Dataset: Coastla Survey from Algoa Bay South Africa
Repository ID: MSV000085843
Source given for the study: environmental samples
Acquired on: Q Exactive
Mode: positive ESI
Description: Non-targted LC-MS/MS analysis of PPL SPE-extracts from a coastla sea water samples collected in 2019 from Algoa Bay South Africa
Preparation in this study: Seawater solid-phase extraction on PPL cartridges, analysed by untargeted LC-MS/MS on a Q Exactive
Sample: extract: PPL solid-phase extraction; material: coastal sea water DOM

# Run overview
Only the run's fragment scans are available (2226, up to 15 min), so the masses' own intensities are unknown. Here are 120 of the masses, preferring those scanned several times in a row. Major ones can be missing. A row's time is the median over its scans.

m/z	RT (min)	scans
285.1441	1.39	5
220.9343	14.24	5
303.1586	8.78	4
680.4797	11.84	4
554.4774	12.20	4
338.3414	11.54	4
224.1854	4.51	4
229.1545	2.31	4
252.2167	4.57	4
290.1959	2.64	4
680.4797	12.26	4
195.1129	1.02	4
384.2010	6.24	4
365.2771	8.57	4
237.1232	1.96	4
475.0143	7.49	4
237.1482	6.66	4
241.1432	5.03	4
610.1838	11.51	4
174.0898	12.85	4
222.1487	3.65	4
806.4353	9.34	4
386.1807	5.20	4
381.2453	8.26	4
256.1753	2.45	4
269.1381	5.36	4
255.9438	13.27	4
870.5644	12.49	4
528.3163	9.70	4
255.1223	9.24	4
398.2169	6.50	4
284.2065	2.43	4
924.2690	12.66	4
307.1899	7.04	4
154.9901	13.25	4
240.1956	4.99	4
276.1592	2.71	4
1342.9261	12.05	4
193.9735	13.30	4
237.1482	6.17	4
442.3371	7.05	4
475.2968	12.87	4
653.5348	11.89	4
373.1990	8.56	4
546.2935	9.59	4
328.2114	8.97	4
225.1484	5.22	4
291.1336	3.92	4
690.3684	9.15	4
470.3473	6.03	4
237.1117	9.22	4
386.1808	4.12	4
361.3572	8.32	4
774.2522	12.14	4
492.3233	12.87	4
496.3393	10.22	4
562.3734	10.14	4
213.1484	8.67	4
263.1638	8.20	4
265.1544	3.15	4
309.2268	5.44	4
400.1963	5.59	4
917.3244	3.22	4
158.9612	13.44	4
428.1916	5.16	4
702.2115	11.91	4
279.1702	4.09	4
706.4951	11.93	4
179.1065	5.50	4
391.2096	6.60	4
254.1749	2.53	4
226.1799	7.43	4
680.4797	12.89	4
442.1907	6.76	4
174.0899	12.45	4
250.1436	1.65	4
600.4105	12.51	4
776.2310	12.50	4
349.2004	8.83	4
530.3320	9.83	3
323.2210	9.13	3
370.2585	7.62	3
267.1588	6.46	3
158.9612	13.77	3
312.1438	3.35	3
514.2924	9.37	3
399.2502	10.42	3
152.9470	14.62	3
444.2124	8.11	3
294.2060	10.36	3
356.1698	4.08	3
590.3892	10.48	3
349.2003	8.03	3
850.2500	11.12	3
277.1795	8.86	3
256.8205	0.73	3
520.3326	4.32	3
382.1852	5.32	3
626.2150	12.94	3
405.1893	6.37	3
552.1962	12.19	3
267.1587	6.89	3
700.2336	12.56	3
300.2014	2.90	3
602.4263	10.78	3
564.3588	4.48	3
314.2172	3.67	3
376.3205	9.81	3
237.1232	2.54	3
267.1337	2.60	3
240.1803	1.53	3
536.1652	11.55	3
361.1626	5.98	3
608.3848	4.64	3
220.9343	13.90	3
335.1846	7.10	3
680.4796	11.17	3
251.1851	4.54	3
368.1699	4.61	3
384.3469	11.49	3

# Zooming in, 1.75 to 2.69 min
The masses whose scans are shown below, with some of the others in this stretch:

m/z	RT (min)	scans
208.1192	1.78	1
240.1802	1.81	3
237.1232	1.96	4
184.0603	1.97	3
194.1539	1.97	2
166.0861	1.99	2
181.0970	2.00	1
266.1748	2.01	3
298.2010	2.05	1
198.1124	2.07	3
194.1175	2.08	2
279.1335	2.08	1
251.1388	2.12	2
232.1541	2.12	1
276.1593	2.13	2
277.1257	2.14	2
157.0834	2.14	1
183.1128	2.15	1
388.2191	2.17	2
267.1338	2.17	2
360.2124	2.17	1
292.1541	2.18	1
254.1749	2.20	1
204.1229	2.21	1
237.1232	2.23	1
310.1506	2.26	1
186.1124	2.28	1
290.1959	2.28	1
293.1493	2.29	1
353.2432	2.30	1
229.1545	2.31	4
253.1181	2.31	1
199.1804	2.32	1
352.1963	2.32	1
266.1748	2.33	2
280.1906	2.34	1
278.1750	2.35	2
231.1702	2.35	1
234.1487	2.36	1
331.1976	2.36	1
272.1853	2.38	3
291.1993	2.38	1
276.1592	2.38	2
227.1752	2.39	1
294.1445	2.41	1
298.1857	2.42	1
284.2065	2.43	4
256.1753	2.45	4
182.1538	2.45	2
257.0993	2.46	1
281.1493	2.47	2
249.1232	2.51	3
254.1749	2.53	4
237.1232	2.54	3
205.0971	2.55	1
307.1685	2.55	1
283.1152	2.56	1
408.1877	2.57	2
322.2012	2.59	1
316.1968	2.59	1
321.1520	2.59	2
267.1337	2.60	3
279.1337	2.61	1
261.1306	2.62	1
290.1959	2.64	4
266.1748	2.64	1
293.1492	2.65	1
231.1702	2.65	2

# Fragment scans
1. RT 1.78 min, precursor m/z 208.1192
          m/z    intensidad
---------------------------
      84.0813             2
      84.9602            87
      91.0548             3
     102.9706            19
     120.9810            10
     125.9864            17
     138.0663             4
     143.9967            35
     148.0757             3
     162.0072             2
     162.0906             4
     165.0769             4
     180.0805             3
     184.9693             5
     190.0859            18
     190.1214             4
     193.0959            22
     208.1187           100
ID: Ion formula probably C9H14N5O+. The call may need more than this one scan.

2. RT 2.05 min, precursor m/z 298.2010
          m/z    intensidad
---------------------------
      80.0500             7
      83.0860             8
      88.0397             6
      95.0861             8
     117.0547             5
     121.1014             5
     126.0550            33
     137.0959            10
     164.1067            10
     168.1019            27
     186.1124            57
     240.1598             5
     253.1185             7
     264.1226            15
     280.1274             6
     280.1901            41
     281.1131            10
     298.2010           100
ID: Ion formula C16H28NO4+; adduct and structure open. (p = 1.00).
Peaks:
- m/z 80.0500 C5H6N+
- m/z 83.0860 C6H11+
- m/z 88.0397 C3H6NO2+
- m/z 95.0861 C7H11+
- m/z 117.0547 C5H9O3+ loss of C11H19NO
- m/z 121.1014 C9H13+ loss of C7H15NO4
- m/z 126.0550 C6H8NO2+ loss of C10H20O2
- m/z 137.0959 C9H13O+ loss of C7H15NO3
- m/z 164.1067 C10H14NO+ loss of C6H14O3
- m/z 168.1019 C9H14NO2+ loss of C7H14O2
- m/z 186.1124 C9H16NO3+ loss of C7H12O
- m/z 240.1598 C13H22NO3+ loss of C3H6O
- m/z 298.2010 C16H28NO4+ precursor

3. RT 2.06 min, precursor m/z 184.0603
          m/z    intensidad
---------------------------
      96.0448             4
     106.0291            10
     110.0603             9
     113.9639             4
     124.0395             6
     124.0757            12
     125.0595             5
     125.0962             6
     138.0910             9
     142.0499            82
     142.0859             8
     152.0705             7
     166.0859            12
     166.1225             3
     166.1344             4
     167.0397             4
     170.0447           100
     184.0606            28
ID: Likely formula C8H9NO4 ([M+H]+, ion C8H10NO4+). (p = 0.96). Class: Pyridines and derivatives.
Ranked candidates for C8H9NO4 [M+H]+:
- methyl 5-(dihydroxymethyl)pyridine-2-carboxylate, COC(=O)c1ccc(C(O)O)cn1, p=0.16
- something else, p=0.84
Peaks:
- m/z 106.0291 C6H4NO+ loss of C2H6O3
- m/z 110.0603 C6H8NO+ loss of C2H2O3
- m/z 124.0395 C6H6NO2+ loss of C2H4O2
- m/z 125.0595 C7H9O2+ loss of CHNO2
- m/z 142.0499 C6H8NO3+ loss of C2H2O
- m/z 170.0447 C7H8NO4+ loss of CH2
- m/z 184.0606 C8H10NO4+ precursor

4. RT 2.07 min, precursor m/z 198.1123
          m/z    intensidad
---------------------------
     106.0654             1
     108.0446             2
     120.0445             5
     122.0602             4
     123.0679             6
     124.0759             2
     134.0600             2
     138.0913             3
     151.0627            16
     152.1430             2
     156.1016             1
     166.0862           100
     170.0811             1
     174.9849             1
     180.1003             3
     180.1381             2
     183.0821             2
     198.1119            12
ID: Likely formula C10H15NO3 ([M+H]+, ion C10H16NO3+). (p = 0.98).
Peaks:
- m/z 120.0445 C7H6NO+
- m/z 122.0602 C7H8NO+ loss of C3H8O2
- m/z 151.0627 C8H9NO2+•
- m/z 166.0862 C9H12NO2+ loss of CH4O
- m/z 198.1119 C10H16NO3+ precursor

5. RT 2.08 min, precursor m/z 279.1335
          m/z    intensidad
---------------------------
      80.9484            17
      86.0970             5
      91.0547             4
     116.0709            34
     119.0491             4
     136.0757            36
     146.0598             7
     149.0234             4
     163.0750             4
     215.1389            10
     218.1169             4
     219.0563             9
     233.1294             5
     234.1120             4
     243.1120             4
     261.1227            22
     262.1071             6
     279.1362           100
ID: [M+H]+ of C14H18N2O4; a weak lead is tyrosyl-proline, NC(Cc1ccc(O)cc1)C(=O)N1CCCC1C(=O)O or something close to it. (p = 0.60). Class: Carboxylic acids and derivatives.
Ranked candidates for C14H18N2O4 [M+H]+:
- tyrosyl-proline, NC(Cc1ccc(O)cc1)C(=O)N1CCCC1C(=O)O, p=0.22
- something else, p=0.78
Peaks:
- m/z 86.0970 C5H12N+ loss of C9H7NO4
- m/z 91.0547 C7H7+ loss of C7H12N2O4
- m/z 116.0709 C5H10NO2+ loss of C9H9NO2
- m/z 119.0491 C8H7O+ loss of C6H12N2O3
- m/z 136.0757 C8H10NO+ loss of C6H9NO3
- m/z 146.0598 C9H8NO+ loss of C5H11NO3
- m/z 149.0234 C8H5O3+ loss of C6H14N2O
- m/z 163.0750 C10H11O2+ loss of C4H8N2O2
- m/z 233.1294 C13H17N2O2+ loss of CH2O2
- m/z 262.1071 C14H16NO4+ loss of NH3
- m/z 279.1362 C14H19N2O4+ precursor

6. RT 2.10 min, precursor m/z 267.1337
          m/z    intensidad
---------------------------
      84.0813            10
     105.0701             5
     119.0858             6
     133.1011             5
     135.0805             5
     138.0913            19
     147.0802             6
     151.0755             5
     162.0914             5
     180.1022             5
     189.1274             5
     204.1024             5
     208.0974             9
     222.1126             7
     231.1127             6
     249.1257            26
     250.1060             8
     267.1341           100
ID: Ion formula probably C13H19N2O4+. (p = 0.58).
Peaks:
- m/z 84.0813 C5H10N+ loss of C8H9NO4
- m/z 105.0701 C8H9+ loss of C5H10N2O4
- m/z 119.0858 C9H11+ loss of C4H8N2O4
- m/z 133.1011 C10H13+ loss of C3H6N2O4
- m/z 135.0805 C9H11O+ loss of C4H8N2O3
- m/z 138.0913 C8H12NO+ loss of C5H7NO3
- m/z 147.0802 C10H11O+ loss of C3H8N2O3
- m/z 151.0755 C9H11O2+ loss of C4H8N2O2
- m/z 162.0914 C10H12NO+ loss of C3H7NO3
- m/z 180.1022 C10H14NO2+ loss of C3H5NO2
- m/z 204.1024 C12H14NO2+ loss of CH5NO2
- m/z 208.0974 C11H14NO3+ loss of C2H5NO
- m/z 222.1126 C12H16NO3+ loss of CH3NO
- m/z 231.1127 C13H15N2O2+ loss of 2 H2O
- m/z 267.1341 C13H19N2O4+ precursor

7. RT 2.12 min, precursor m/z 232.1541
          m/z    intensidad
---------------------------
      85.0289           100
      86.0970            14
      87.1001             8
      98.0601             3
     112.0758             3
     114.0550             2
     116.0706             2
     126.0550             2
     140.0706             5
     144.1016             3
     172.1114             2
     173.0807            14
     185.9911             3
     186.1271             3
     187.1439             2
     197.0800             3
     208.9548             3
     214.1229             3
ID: Lipid: CAR 4:0 (C11H21NO4, [M+H]+).
Peaks:
- m/z 85.0289 C4H5O2+ loss of C7H17NO2
- m/z 86.0970 C5H12N+ loss of C6H10O4
- m/z 173.0807 C8H13O4+ loss of C3H9N

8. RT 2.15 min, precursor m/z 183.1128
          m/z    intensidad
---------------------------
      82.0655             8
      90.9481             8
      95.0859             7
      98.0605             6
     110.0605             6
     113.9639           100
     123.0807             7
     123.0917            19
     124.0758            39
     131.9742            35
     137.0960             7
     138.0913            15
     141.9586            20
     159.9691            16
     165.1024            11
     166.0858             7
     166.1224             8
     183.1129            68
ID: Ion formula probably C9H15N2O2+.

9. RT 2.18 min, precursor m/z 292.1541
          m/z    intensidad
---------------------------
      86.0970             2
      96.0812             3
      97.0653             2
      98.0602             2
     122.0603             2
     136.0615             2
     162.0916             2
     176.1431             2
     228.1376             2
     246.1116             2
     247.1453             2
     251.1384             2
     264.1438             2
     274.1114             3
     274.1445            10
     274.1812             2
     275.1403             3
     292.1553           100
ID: Ion formula C16H22NO4+; adduct and structure open. (p = 0.98).
Peaks:
- m/z 86.0970 C5H12N+
- m/z 96.0812 C6H10N+ loss of C10H12O4
- m/z 97.0653 C6H9O+ loss of C10H13NO3
- m/z 98.0602 C5H8NO+ loss of C11H14O3
- m/z 122.0603 C7H8NO+ loss of C9H14O3
- m/z 136.0615 C4H10NO4+ loss of C12H12
- m/z 162.0916 C10H12NO+ loss of C6H10O3
- m/z 176.1431 C12H18N+ loss of C4H4O4
- m/z 274.1445 C16H20NO3+ loss of H2O
- m/z 292.1553 C16H22NO4+ precursor

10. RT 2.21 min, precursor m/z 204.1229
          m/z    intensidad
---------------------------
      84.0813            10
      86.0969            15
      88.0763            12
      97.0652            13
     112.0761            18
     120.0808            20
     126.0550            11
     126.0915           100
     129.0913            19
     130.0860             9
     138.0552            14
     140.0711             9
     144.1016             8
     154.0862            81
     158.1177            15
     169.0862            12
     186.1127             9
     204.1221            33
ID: Ion formula C9H18NO4+; adduct and structure open. (p = 1.00).
Peaks:
- m/z 97.0652 C6H9O+ loss of C3H9NO3
- m/z 129.0913 C7H13O2+ loss of C2H5NO2
- m/z 154.0862 C8H12NO2+
- m/z 158.1177 C8H16NO2+ loss of CH2O2
- m/z 169.0862 C9H13O3+ loss of H2O + NH3
- m/z 186.1127 C9H16NO3+ loss of H2O
- m/z 204.1221 C9H18NO4+ precursor

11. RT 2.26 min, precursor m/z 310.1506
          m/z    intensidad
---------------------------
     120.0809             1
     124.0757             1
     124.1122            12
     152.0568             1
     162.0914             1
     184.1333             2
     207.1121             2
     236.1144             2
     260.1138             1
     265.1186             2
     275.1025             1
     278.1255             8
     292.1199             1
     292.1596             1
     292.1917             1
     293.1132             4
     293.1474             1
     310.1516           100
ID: Precursor loses CH4O to 278.1255. Fragments with one fitting formula: 124.0757 C7H10NO+. No formula scored well. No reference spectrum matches.

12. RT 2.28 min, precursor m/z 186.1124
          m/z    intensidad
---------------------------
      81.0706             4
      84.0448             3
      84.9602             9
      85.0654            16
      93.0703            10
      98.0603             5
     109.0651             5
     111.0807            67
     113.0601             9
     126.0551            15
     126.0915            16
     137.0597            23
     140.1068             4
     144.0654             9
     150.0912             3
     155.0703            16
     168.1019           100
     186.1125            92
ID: Ion formula C9H16NO3+; adduct and structure open. (p = 1.00).
Peaks:
- m/z 85.0654 C5H9O+ loss of C4H7NO2
- m/z 93.0703 C7H9+ loss of C2H7NO3
- m/z 98.0603 C5H8NO+ loss of C4H8O2
- m/z 109.0651 C7H9O+ loss of C2H7NO2
- m/z 111.0807 C7H11O+ loss of C2H5NO2
- m/z 113.0601 C6H9O2+ loss of C3H7NO
- m/z 126.0551 C6H8NO2+ loss of C3H8O
- m/z 126.0915 C7H12NO+ loss of C2H4O2
- m/z 137.0597 C8H9O2+
- m/z 144.0654 C6H10NO3+ loss of C3H6
- m/z 155.0703 C8H11O3+ loss of CH5N
- m/z 168.1019 C9H14NO2+ loss of H2O
- m/z 186.1125 C9H16NO3+ precursor

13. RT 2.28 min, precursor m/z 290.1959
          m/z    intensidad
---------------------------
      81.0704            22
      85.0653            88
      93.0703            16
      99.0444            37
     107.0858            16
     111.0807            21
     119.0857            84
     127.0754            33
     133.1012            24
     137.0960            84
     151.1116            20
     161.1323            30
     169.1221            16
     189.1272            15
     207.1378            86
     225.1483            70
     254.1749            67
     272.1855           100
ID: Ion formula C14H28NO5+; adduct and structure open. (p = 0.99).
Peaks:
- m/z 81.0704 C6H9+
- m/z 85.0653 C5H9O+
- m/z 93.0703 C7H9+
- m/z 99.0444 C5H7O2+ loss of C9H21NO3
- m/z 107.0858 C8H11+
- m/z 111.0807 C7H11O+ loss of C7H17NO4
- m/z 119.0857 C9H11+
- m/z 127.0754 C7H11O2+ loss of C7H17NO3
- m/z 133.1012 C10H13+
- m/z 137.0960 C9H13O+
- m/z 151.1116 C10H15O+
- m/z 161.1323 C12H17+
- m/z 169.1221 C10H17O2+ loss of C4H11NO3
- m/z 189.1272 C13H17O+
- m/z 207.1378 C13H19O2+
- m/z 225.1483 C13H21O3+
- m/z 254.1749 C14H24NO3+ loss of 2 H2O
- m/z 272.1855 C14H26NO4+ loss of H2O

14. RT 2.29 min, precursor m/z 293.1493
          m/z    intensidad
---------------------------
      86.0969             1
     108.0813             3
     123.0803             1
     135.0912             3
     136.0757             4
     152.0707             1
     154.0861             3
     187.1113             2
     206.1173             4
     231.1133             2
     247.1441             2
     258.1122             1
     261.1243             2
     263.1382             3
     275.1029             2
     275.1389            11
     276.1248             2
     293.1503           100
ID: Ion formula probably C15H21N2O4+. (p = 0.87).
Ranked candidates for C15H20N2O4 [M+H]+:
- Epiderstatin, CC1CC(C)C(O)=NC1=CC(=O)CC1CC(=O)N=C(O)C1, p=0.19
- Bripiodionen, CC(C)C1OC(=C2C(=O)C(CC(N)=O)N=C2O)C=CC1C, p=0.09
- CC1CC(C)C(O)=C(C(=N)CC2CC(=O)NC(=O)C2)C1=O, p=0.03
- something else, p=0.69
Peaks:
- m/z 86.0969 C5H12N+
- m/z 108.0813 C7H10N+ loss of C8H11NO4
- m/z 123.0803 C8H11O+ loss of C7H10N2O3
- m/z 135.0912 C8H11N2+ loss of C7H10O4
- m/z 136.0757 C8H10NO+ loss of C7H11NO3
- m/z 152.0707 C8H10NO2+ loss of C7H11NO2
- m/z 154.0861 C8H12NO2+ loss of C7H9NO2
- m/z 187.1113 C13H15O+ loss of C2H6N2O3
- m/z 206.1173 C12H16NO2+ loss of C3H5NO2
- m/z 231.1133 C13H15N2O2+ loss of C2H6O2
- m/z 247.1441 C14H19N2O2+ loss of CH2O2
- m/z 258.1122 C15H16NO3+ loss of H2O + NH3
- m/z 261.1243 C14H17N2O3+ loss of CH4O
- m/z 275.1389 C15H19N2O3+ loss of H2O
- m/z 293.1503 C15H21N2O4+ precursor

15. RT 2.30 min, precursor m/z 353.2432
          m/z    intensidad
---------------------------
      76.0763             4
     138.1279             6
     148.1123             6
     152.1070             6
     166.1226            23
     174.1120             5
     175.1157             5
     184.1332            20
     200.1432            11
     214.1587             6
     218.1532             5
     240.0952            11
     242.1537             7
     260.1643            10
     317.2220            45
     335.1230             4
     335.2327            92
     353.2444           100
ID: Likely formula C19H32N2O4 ([M+H]+, ion C19H33N2O4+). (p = 0.84).
Peaks:
- m/z 76.0763 C3H10NO+
- m/z 138.1279 C9H16N+
- m/z 148.1123 C10H14N+
- m/z 152.1070 C9H14NO+
- m/z 166.1226 C10H16NO+ loss of C9H17NO3
- m/z 174.1120 C8H16NO3+ loss of C11H17NO
- m/z 184.1332 C10H18NO2+ loss of C9H15NO2
- m/z 242.1537 C16H20NO+
- m/z 260.1643 C16H22NO2+
- m/z 317.2220 C19H29N2O2+ loss of 2 H2O
- m/z 335.2327 C19H31N2O3+ loss of H2O
- m/z 353.2444 C19H33N2O4+ precursor

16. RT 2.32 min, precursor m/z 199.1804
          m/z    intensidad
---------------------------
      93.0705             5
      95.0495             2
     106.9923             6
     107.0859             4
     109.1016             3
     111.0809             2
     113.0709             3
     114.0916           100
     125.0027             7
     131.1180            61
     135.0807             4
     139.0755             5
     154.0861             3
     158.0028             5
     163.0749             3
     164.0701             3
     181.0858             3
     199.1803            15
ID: Likely formula C11H22N2O ([M+H]+, ion C11H23N2O+). (p = 0.93).
Ranked candidates for C11H22N2O [M+H]+:
- CC(=O)NCCCCNC1CCCC1, p=0.16
- something else, p=0.84
Peaks:
- m/z 93.0705 C7H9+
- m/z 107.0859 C8H11+
- m/z 114.0916 C6H12NO+ loss of C5H11N
- m/z 131.1180 C6H15N2O+ loss of C5H8
- m/z 199.1803 C11H23N2O+ precursor

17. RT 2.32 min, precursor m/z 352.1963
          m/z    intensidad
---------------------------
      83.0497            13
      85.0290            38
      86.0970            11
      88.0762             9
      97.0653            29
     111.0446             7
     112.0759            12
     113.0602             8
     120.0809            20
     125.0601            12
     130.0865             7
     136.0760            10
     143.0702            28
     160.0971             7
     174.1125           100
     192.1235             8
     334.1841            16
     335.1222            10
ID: Ion formula probably C15H30NO8+. (p = 0.90).
Peaks:
- m/z 83.0497 C5H7O+
- m/z 85.0290 C4H5O2+
- m/z 86.0970 C5H12N+
- m/z 88.0762 C4H10NO+
- m/z 97.0653 C6H9O+
- m/z 111.0446 C6H7O2+
- m/z 112.0759 C6H10NO+
- m/z 113.0602 C6H9O2+
- m/z 120.0809 C8H10N+
- m/z 125.0601 C7H9O2+
- m/z 130.0865 C6H12NO2+
- m/z 136.0760 C8H10NO+
- m/z 143.0702 C7H11O3+
- m/z 160.0971 C7H14NO3+ loss of C8H16O5
- m/z 174.1125 C8H16NO3+ loss of C7H14O5
- m/z 192.1235 C8H18NO4+ loss of C7H12O4

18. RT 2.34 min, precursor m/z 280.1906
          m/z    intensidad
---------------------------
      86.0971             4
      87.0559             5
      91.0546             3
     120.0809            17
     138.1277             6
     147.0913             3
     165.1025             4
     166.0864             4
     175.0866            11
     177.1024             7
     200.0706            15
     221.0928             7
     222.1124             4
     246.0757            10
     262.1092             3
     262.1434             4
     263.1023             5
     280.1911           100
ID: Ion formula C16H26NO3+; adduct and structure open.

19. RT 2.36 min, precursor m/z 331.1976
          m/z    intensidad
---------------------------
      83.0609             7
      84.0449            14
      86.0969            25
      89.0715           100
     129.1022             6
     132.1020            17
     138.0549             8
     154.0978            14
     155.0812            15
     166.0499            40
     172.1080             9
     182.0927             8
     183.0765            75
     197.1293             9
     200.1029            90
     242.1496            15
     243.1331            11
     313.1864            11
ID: Likely formula C14H26N4O5 ([M+H]+, ion C14H27N4O5+). (p = 0.98).
Peaks:
- m/z 83.0609 C4H7N2+
- m/z 84.0449 C4H6NO+
- m/z 86.0969 C5H12N+
- m/z 89.0715 C3H9N2O+
- m/z 129.1022 C6H13N2O+
- m/z 132.1020 C6H14NO2+ loss of C8H13N3O3
- m/z 138.0549 C7H8NO2+ loss of C7H19N3O3
- m/z 154.0978 C7H12N3O+ loss of C7H15NO4
- m/z 155.0812 C7H11N2O2+ loss of C7H16N2O3
- m/z 166.0499 C8H8NO3+
- m/z 172.1080 C7H14N3O2+ loss of C7H13NO3
- m/z 182.0927 C8H12N3O2+ loss of C6H15NO3
- m/z 183.0765 C8H11N2O3+ loss of C6H16N2O2
- m/z 197.1293 C10H17N2O2+ loss of C4H10N2O3
- m/z 200.1029 C8H14N3O3+ loss of C6H13NO2
- m/z 242.1496 C11H20N3O3+ loss of C3H7NO2

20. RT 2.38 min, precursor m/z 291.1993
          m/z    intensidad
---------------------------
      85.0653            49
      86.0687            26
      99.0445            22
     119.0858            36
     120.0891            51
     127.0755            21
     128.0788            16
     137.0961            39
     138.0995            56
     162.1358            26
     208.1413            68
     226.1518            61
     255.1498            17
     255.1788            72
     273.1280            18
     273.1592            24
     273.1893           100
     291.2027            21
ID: Precursor loses H2O to 273.1893, 2 H2O to 255.1788. Fragments with one fitting formula: 85.0653 C5H9O+. No formula scored well. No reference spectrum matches.

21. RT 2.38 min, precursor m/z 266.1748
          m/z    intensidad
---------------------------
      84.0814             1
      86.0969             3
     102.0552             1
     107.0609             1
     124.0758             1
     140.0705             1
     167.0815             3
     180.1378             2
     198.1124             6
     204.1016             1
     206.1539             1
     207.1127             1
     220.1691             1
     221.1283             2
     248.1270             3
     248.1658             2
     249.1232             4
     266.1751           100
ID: Ion formula C15H24NO3+; adduct and structure open. (p = 0.95).
Peaks:
- m/z 84.0814 C5H10N+ loss of C10H14O3
- m/z 86.0969 C5H12N+ loss of C10H12O3
- m/z 102.0552 C4H8NO2+ loss of C11H16O
- m/z 124.0758 C7H10NO+ loss of C8H14O2
- m/z 140.0705 C7H10NO2+ loss of C8H14O
- m/z 180.1378 C11H18NO+ loss of C4H6O2
- m/z 198.1124 C10H16NO3+ loss of C5H8
- m/z 204.1016 C12H14NO2+
- m/z 206.1539 C13H20NO+ loss of C2H4O2
- m/z 248.1658 C15H22NO2+ loss of H2O
- m/z 266.1751 C15H24NO3+ precursor

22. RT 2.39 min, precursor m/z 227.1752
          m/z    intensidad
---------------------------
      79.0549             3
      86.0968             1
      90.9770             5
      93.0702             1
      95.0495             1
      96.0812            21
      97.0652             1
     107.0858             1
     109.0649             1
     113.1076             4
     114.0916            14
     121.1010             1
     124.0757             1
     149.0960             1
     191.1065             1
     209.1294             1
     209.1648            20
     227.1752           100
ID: Ion formula C12H23N2O2+; adduct and structure open. (p = 1.00).
Peaks:
- m/z 79.0549 C6H7+ loss of C6H16N2O2
- m/z 86.0968 C5H12N+ loss of C7H11NO2
- m/z 93.0702 C7H9+ loss of C5H14N2O2
- m/z 95.0495 C6H7O+ loss of C6H16N2O
- m/z 96.0812 C6H10N+ loss of C6H13NO2
- m/z 97.0652 C6H9O+ loss of C6H14N2O
- m/z 107.0858 C8H11+ loss of C4H12N2O2
- m/z 109.0649 C7H9O+ loss of C5H14N2O
- m/z 113.1076 C6H13N2+ loss of C6H10O2
- m/z 114.0916 C6H12NO+ loss of C6H11NO
- m/z 121.1010 C9H13+ loss of C3H10N2O2
- m/z 124.0757 C7H10NO+ loss of C5H13NO
- m/z 149.0960 C10H13O+
- m/z 209.1648 C12H21N2O+ loss of H2O
- m/z 227.1752 C12H23N2O2+ precursor

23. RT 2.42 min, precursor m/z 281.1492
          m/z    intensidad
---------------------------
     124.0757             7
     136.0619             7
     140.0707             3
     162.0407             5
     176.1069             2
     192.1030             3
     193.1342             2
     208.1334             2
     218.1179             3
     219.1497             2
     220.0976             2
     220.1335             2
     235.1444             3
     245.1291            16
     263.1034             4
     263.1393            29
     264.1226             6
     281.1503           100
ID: Ion formula probably C14H21N2O4+. (p = 0.79).
Peaks:
- m/z 124.0757 C7H10NO+ loss of C7H11NO3
- m/z 140.0707 C7H10NO2+ loss of C7H11NO2
- m/z 176.1069 C11H14NO+ loss of C3H7NO3
- m/z 192.1030 C11H14NO2+ loss of C3H7NO2
- m/z 193.1342 C11H17N2O+ loss of C3H4O3
- m/z 208.1334 C12H18NO2+ loss of C2H3NO2
- m/z 218.1179 C13H16NO2+ loss of CH5NO2
- m/z 219.1497 C13H19N2O+ loss of CH2O3
- m/z 220.0976 C12H14NO3+ loss of C2H7NO
- m/z 220.1335 C13H18NO2+ loss of CH3NO2
- m/z 235.1444 C13H19N2O2+ loss of CH2O2
- m/z 245.1291 C14H17N2O2+ loss of 2 H2O
- m/z 263.1393 C14H19N2O3+ loss of H2O
- m/z 281.1503 C14H21N2O4+ precursor

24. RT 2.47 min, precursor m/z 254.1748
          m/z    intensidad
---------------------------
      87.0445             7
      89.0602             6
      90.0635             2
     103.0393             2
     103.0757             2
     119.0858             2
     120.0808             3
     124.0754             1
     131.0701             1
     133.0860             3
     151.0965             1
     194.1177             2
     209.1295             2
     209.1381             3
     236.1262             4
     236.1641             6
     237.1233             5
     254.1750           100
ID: Ion formula C14H24NO3+; adduct and structure open. (p = 0.96).
Peaks:
- m/z 87.0445 C4H7O2+ loss of C10H17NO
- m/z 103.0393 C4H7O3+ loss of C10H17N
- m/z 103.0757 C5H11O2+ loss of C9H13NO
- m/z 119.0858 C9H11+ loss of C5H13NO3
- m/z 120.0808 C8H10N+ loss of C6H14O3
- m/z 124.0754 C7H10NO+ loss of C7H14O2
- m/z 131.0701 C6H11O3+ loss of C8H13N
- m/z 194.1177 C11H16NO2+ loss of C3H8O
- m/z 254.1750 C14H24NO3+ precursor

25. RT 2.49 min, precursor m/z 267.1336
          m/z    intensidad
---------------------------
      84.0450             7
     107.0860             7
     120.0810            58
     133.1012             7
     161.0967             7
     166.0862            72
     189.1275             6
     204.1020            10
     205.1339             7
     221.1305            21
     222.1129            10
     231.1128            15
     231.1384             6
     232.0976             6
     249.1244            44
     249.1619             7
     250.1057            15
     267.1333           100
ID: Likely formula C13H18N2O4 ([M+H]+, ion C13H19N2O4+). (p = 0.94).
Peaks:
- m/z 84.0450 C4H6NO+ loss of C9H13NO3
- m/z 107.0860 C8H11+ loss of C5H8N2O4
- m/z 120.0810 C8H10N+ loss of C5H9NO4
- m/z 133.1012 C10H13+ loss of C3H6N2O4
- m/z 161.0967 C11H13O+ loss of C2H6N2O3
- m/z 166.0862 C9H12NO2+ loss of C4H7NO2
- m/z 204.1020 C12H14NO2+ loss of CH5NO2
- m/z 205.1339 C12H17N2O+ loss of CH2O3
- m/z 222.1129 C12H16NO3+ loss of CH3NO
- m/z 231.1128 C13H15N2O2+ loss of 2 H2O
- m/z 232.0976 C13H14NO3+ loss of H2O + NH3
- m/z 249.1244 C13H17N2O3+ loss of H2O
- m/z 267.1333 C13H19N2O4+ precursor

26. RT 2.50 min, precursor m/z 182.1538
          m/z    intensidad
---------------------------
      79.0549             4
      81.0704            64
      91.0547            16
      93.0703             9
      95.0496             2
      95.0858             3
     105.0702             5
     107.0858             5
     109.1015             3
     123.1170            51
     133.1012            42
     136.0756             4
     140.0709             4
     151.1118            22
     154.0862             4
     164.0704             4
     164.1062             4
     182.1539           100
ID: Ion formula C11H20NO+; adduct and structure open. (p = 1.00).
Peaks:
- m/z 79.0549 C6H7+ loss of C5H13NO
- m/z 81.0704 C6H9+ loss of C5H11NO
- m/z 91.0547 C7H7+
- m/z 93.0703 C7H9+ loss of C4H11NO
- m/z 95.0858 C7H11+ loss of C4H9NO
- m/z 105.0702 C8H9+
- m/z 107.0858 C8H11+ loss of C3H9NO
- m/z 109.1015 C8H13+ loss of C3H7NO
- m/z 123.1170 C9H15+ loss of C2H5NO
- m/z 133.1012 C10H13+
- m/z 151.1118 C10H15O+ loss of CH5N
- m/z 182.1539 C11H20NO+ precursor

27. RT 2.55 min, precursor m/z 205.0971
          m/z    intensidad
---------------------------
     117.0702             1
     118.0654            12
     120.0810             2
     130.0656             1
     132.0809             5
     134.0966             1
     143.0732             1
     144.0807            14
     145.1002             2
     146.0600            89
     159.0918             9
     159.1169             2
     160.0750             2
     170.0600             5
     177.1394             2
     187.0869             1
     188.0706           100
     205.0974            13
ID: [M+H]+, C11H12N2O2, NC(Cc1c[nH]c2ccccc12)C(=O)O, Tryptophan [level 2] The isomer O=C(O)CNCc1c[nH]c2ccccc12 fits about as well.
Peaks:
- m/z 118.0654 C8H8N+ loss of C3H5NO2
- m/z 130.0656 C9H8N+ loss of C2H5NO2
- m/z 132.0809 C9H10N+ loss of C2H3NO2
- m/z 144.0807 C10H10N+ loss of CH3NO2
- m/z 146.0600 C9H8NO+ loss of C2H5NO
- m/z 159.0918 C10H11N2+ loss of CH2O2
- m/z 170.0600 C11H8NO+ loss of H2O + NH3
- m/z 188.0706 C11H10NO2+ loss of NH3
- m/z 205.0974 C11H13N2O2+ precursor

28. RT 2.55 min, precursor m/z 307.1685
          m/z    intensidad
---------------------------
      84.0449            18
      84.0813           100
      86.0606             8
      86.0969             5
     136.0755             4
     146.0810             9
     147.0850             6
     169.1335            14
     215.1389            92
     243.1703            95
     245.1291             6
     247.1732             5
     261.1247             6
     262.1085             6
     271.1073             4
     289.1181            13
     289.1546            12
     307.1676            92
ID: Formula C13H26N2O4S ([M+H]+), rings plus double bonds: 2. No structure assigned.
Peaks:
- m/z 84.0449 C4H6NO+
- m/z 84.0813 C5H10N+
- m/z 86.0606 C4H8NO+
- m/z 86.0969 C5H12N+
- m/z 146.0810 C6H12NO3+ loss of C7H15NOS
- m/z 147.0850 C7H15OS+ loss of C6H12N2O3
- m/z 169.1335 C9H17N2O+ loss of C4H10O3S
- m/z 215.1389 C10H19N2O3+ loss of C3H8OS
- m/z 243.1703 C12H23N2O3+ loss of CH4OS
- m/z 307.1676 C13H27N2O4S+ precursor

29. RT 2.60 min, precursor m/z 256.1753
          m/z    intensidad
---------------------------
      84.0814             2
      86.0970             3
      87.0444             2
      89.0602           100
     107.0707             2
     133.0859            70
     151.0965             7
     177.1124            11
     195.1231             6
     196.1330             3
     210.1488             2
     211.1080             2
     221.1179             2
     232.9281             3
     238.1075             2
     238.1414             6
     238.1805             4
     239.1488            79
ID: pentaethylene glycol, OCCOCCOCCOCCOCCO; C10H22O6, [M+NH4]+. No standard was run. (p = 0.90).
Ranked candidates for C10H22O6 [M+NH4]+:
- pentaethylene glycol, OCCOCCOCCOCCOCCO, p=0.90
- something else, p=0.10
Peaks:
- m/z 89.0602 C4H9O2+
- m/z 133.0859 C6H13O3+
- m/z 151.0965 C6H15O4+ loss of C4H11NO2
- m/z 177.1124 C8H17O4+
- m/z 195.1231 C8H19O5+ loss of C2H7NO
- m/z 239.1488 C10H23O6+ loss of NH3

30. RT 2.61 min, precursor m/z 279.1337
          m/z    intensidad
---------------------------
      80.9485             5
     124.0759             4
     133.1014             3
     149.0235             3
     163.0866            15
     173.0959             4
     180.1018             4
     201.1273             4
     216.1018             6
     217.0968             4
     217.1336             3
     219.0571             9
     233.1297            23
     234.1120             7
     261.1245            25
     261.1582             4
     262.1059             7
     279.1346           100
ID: Likely formula C14H18N2O4 ([M+H]+, ion C14H19N2O4+). (p = 0.73).
Peaks:
- m/z 124.0759 C7H10NO+ loss of C7H9NO3
- m/z 133.1014 C10H13+ loss of C4H6N2O4
- m/z 149.0235 C8H5O3+ loss of C6H14N2O
- m/z 163.0866 C9H11N2O+ loss of C5H8O3
- m/z 173.0959 C12H13O+ loss of C2H6N2O3
- m/z 180.1018 C10H14NO2+ loss of C4H5NO2
- m/z 216.1018 C13H14NO2+ loss of CH5NO2
- m/z 217.0968 C12H13N2O2+ loss of C2H6O2
- m/z 217.1336 C13H17N2O+ loss of CH2O3
- m/z 233.1297 C13H17N2O2+ loss of CH2O2
- m/z 261.1245 C14H17N2O3+ loss of H2O
- m/z 279.1346 C14H19N2O4+ precursor

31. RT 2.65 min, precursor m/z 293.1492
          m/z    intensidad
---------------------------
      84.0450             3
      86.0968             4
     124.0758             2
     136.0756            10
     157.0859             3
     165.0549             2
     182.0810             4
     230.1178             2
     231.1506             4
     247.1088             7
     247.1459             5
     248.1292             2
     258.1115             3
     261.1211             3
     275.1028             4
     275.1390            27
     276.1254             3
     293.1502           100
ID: Ion formula C15H21N2O4+; adduct and structure open. (p = 0.99).
Peaks:
- m/z 84.0450 C4H6NO+
- m/z 86.0968 C5H12N+
- m/z 124.0758 C7H10NO+ loss of C8H11NO3
- m/z 136.0756 C8H10NO+ loss of C7H11NO3
- m/z 157.0859 C8H13O3+ loss of C7H8N2O
- m/z 165.0549 C9H9O3+ loss of C6H12N2O
- m/z 182.0810 C9H12NO3+ loss of C6H9NO
- m/z 230.1178 C14H16NO2+ loss of CH5NO2
- m/z 231.1506 C14H19N2O+ loss of CH2O3
- m/z 247.1088 C13H15N2O3+ loss of C2H6O
- m/z 248.1292 C14H18NO3+ loss of CH3NO
- m/z 275.1390 C15H19N2O3+ loss of H2O
- m/z 293.1502 C15H21N2O4+ precursor

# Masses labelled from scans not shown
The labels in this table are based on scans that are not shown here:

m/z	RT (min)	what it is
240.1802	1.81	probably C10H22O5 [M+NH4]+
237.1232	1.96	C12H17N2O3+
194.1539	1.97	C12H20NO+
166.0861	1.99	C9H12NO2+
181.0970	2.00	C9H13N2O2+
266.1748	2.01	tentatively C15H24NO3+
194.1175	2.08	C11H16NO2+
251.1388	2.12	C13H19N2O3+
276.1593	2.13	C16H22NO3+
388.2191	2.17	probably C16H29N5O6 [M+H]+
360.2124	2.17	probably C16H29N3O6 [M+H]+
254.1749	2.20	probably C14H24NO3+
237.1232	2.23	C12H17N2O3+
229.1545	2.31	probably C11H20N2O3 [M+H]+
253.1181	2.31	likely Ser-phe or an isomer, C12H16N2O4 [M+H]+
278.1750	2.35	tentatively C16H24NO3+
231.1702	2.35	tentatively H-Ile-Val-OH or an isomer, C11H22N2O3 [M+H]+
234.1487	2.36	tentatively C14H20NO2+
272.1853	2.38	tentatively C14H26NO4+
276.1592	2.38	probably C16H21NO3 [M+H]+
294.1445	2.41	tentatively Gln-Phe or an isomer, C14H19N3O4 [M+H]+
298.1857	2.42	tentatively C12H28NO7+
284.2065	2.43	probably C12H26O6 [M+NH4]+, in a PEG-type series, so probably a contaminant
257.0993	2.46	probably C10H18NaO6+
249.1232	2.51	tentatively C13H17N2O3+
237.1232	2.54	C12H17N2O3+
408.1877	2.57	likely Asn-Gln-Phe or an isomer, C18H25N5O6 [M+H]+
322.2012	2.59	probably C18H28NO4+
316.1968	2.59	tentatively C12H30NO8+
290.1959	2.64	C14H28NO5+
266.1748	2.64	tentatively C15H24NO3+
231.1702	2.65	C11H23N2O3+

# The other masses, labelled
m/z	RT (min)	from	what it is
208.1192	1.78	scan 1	tentatively C9H14N5O+
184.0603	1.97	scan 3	probably C8H9NO4 [M+H]+
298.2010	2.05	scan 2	C16H28NO4+
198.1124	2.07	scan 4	probably C10H15NO3 [M+H]+
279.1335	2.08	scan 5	tentatively tyrosyl-proline or an isomer, C14H18N2O4 [M+H]+
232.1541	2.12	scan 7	CAR 4:0, C11H21NO4 [M+H]+
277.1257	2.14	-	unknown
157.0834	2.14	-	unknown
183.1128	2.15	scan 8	tentatively C9H15N2O2+
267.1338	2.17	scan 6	tentatively C13H19N2O4+
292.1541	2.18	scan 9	C16H22NO4+
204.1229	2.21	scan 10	C9H18NO4+
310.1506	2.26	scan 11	unknown
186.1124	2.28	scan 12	C9H16NO3+
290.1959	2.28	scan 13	C14H28NO5+
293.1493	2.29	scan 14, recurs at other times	tentatively C15H21N2O4+ (perhaps background, or a peak's tail)
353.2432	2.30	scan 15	probably C19H32N2O4 [M+H]+
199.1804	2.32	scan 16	probably C11H22N2O [M+H]+
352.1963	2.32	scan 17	tentatively C15H30NO8+
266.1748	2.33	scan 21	C15H24NO3+
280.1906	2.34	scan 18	probably C16H26NO3+
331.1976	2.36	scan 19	probably C14H26N4O5 [M+H]+
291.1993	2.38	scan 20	unknown
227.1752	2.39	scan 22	C12H23N2O2+
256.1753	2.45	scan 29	pentaethylene glycol, C10H22O6 [M+NH4]+, usually a lab contaminant
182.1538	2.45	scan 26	C11H20NO+
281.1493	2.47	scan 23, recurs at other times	tentatively C14H21N2O4+ (perhaps background, or a peak's tail)
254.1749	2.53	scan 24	C14H24NO3+
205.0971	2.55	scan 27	putatively Tryptophan or an isomer, C11H12N2O2 [M+H]+
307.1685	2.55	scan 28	probably C13H26N2O4S [M+H]+
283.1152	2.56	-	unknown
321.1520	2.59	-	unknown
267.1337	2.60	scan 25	probably C13H18N2O4 [M+H]+
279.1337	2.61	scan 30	probably C14H18N2O4 [M+H]+
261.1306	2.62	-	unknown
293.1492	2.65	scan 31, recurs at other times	C15H21N2O4+ (perhaps background, or a peak's tail)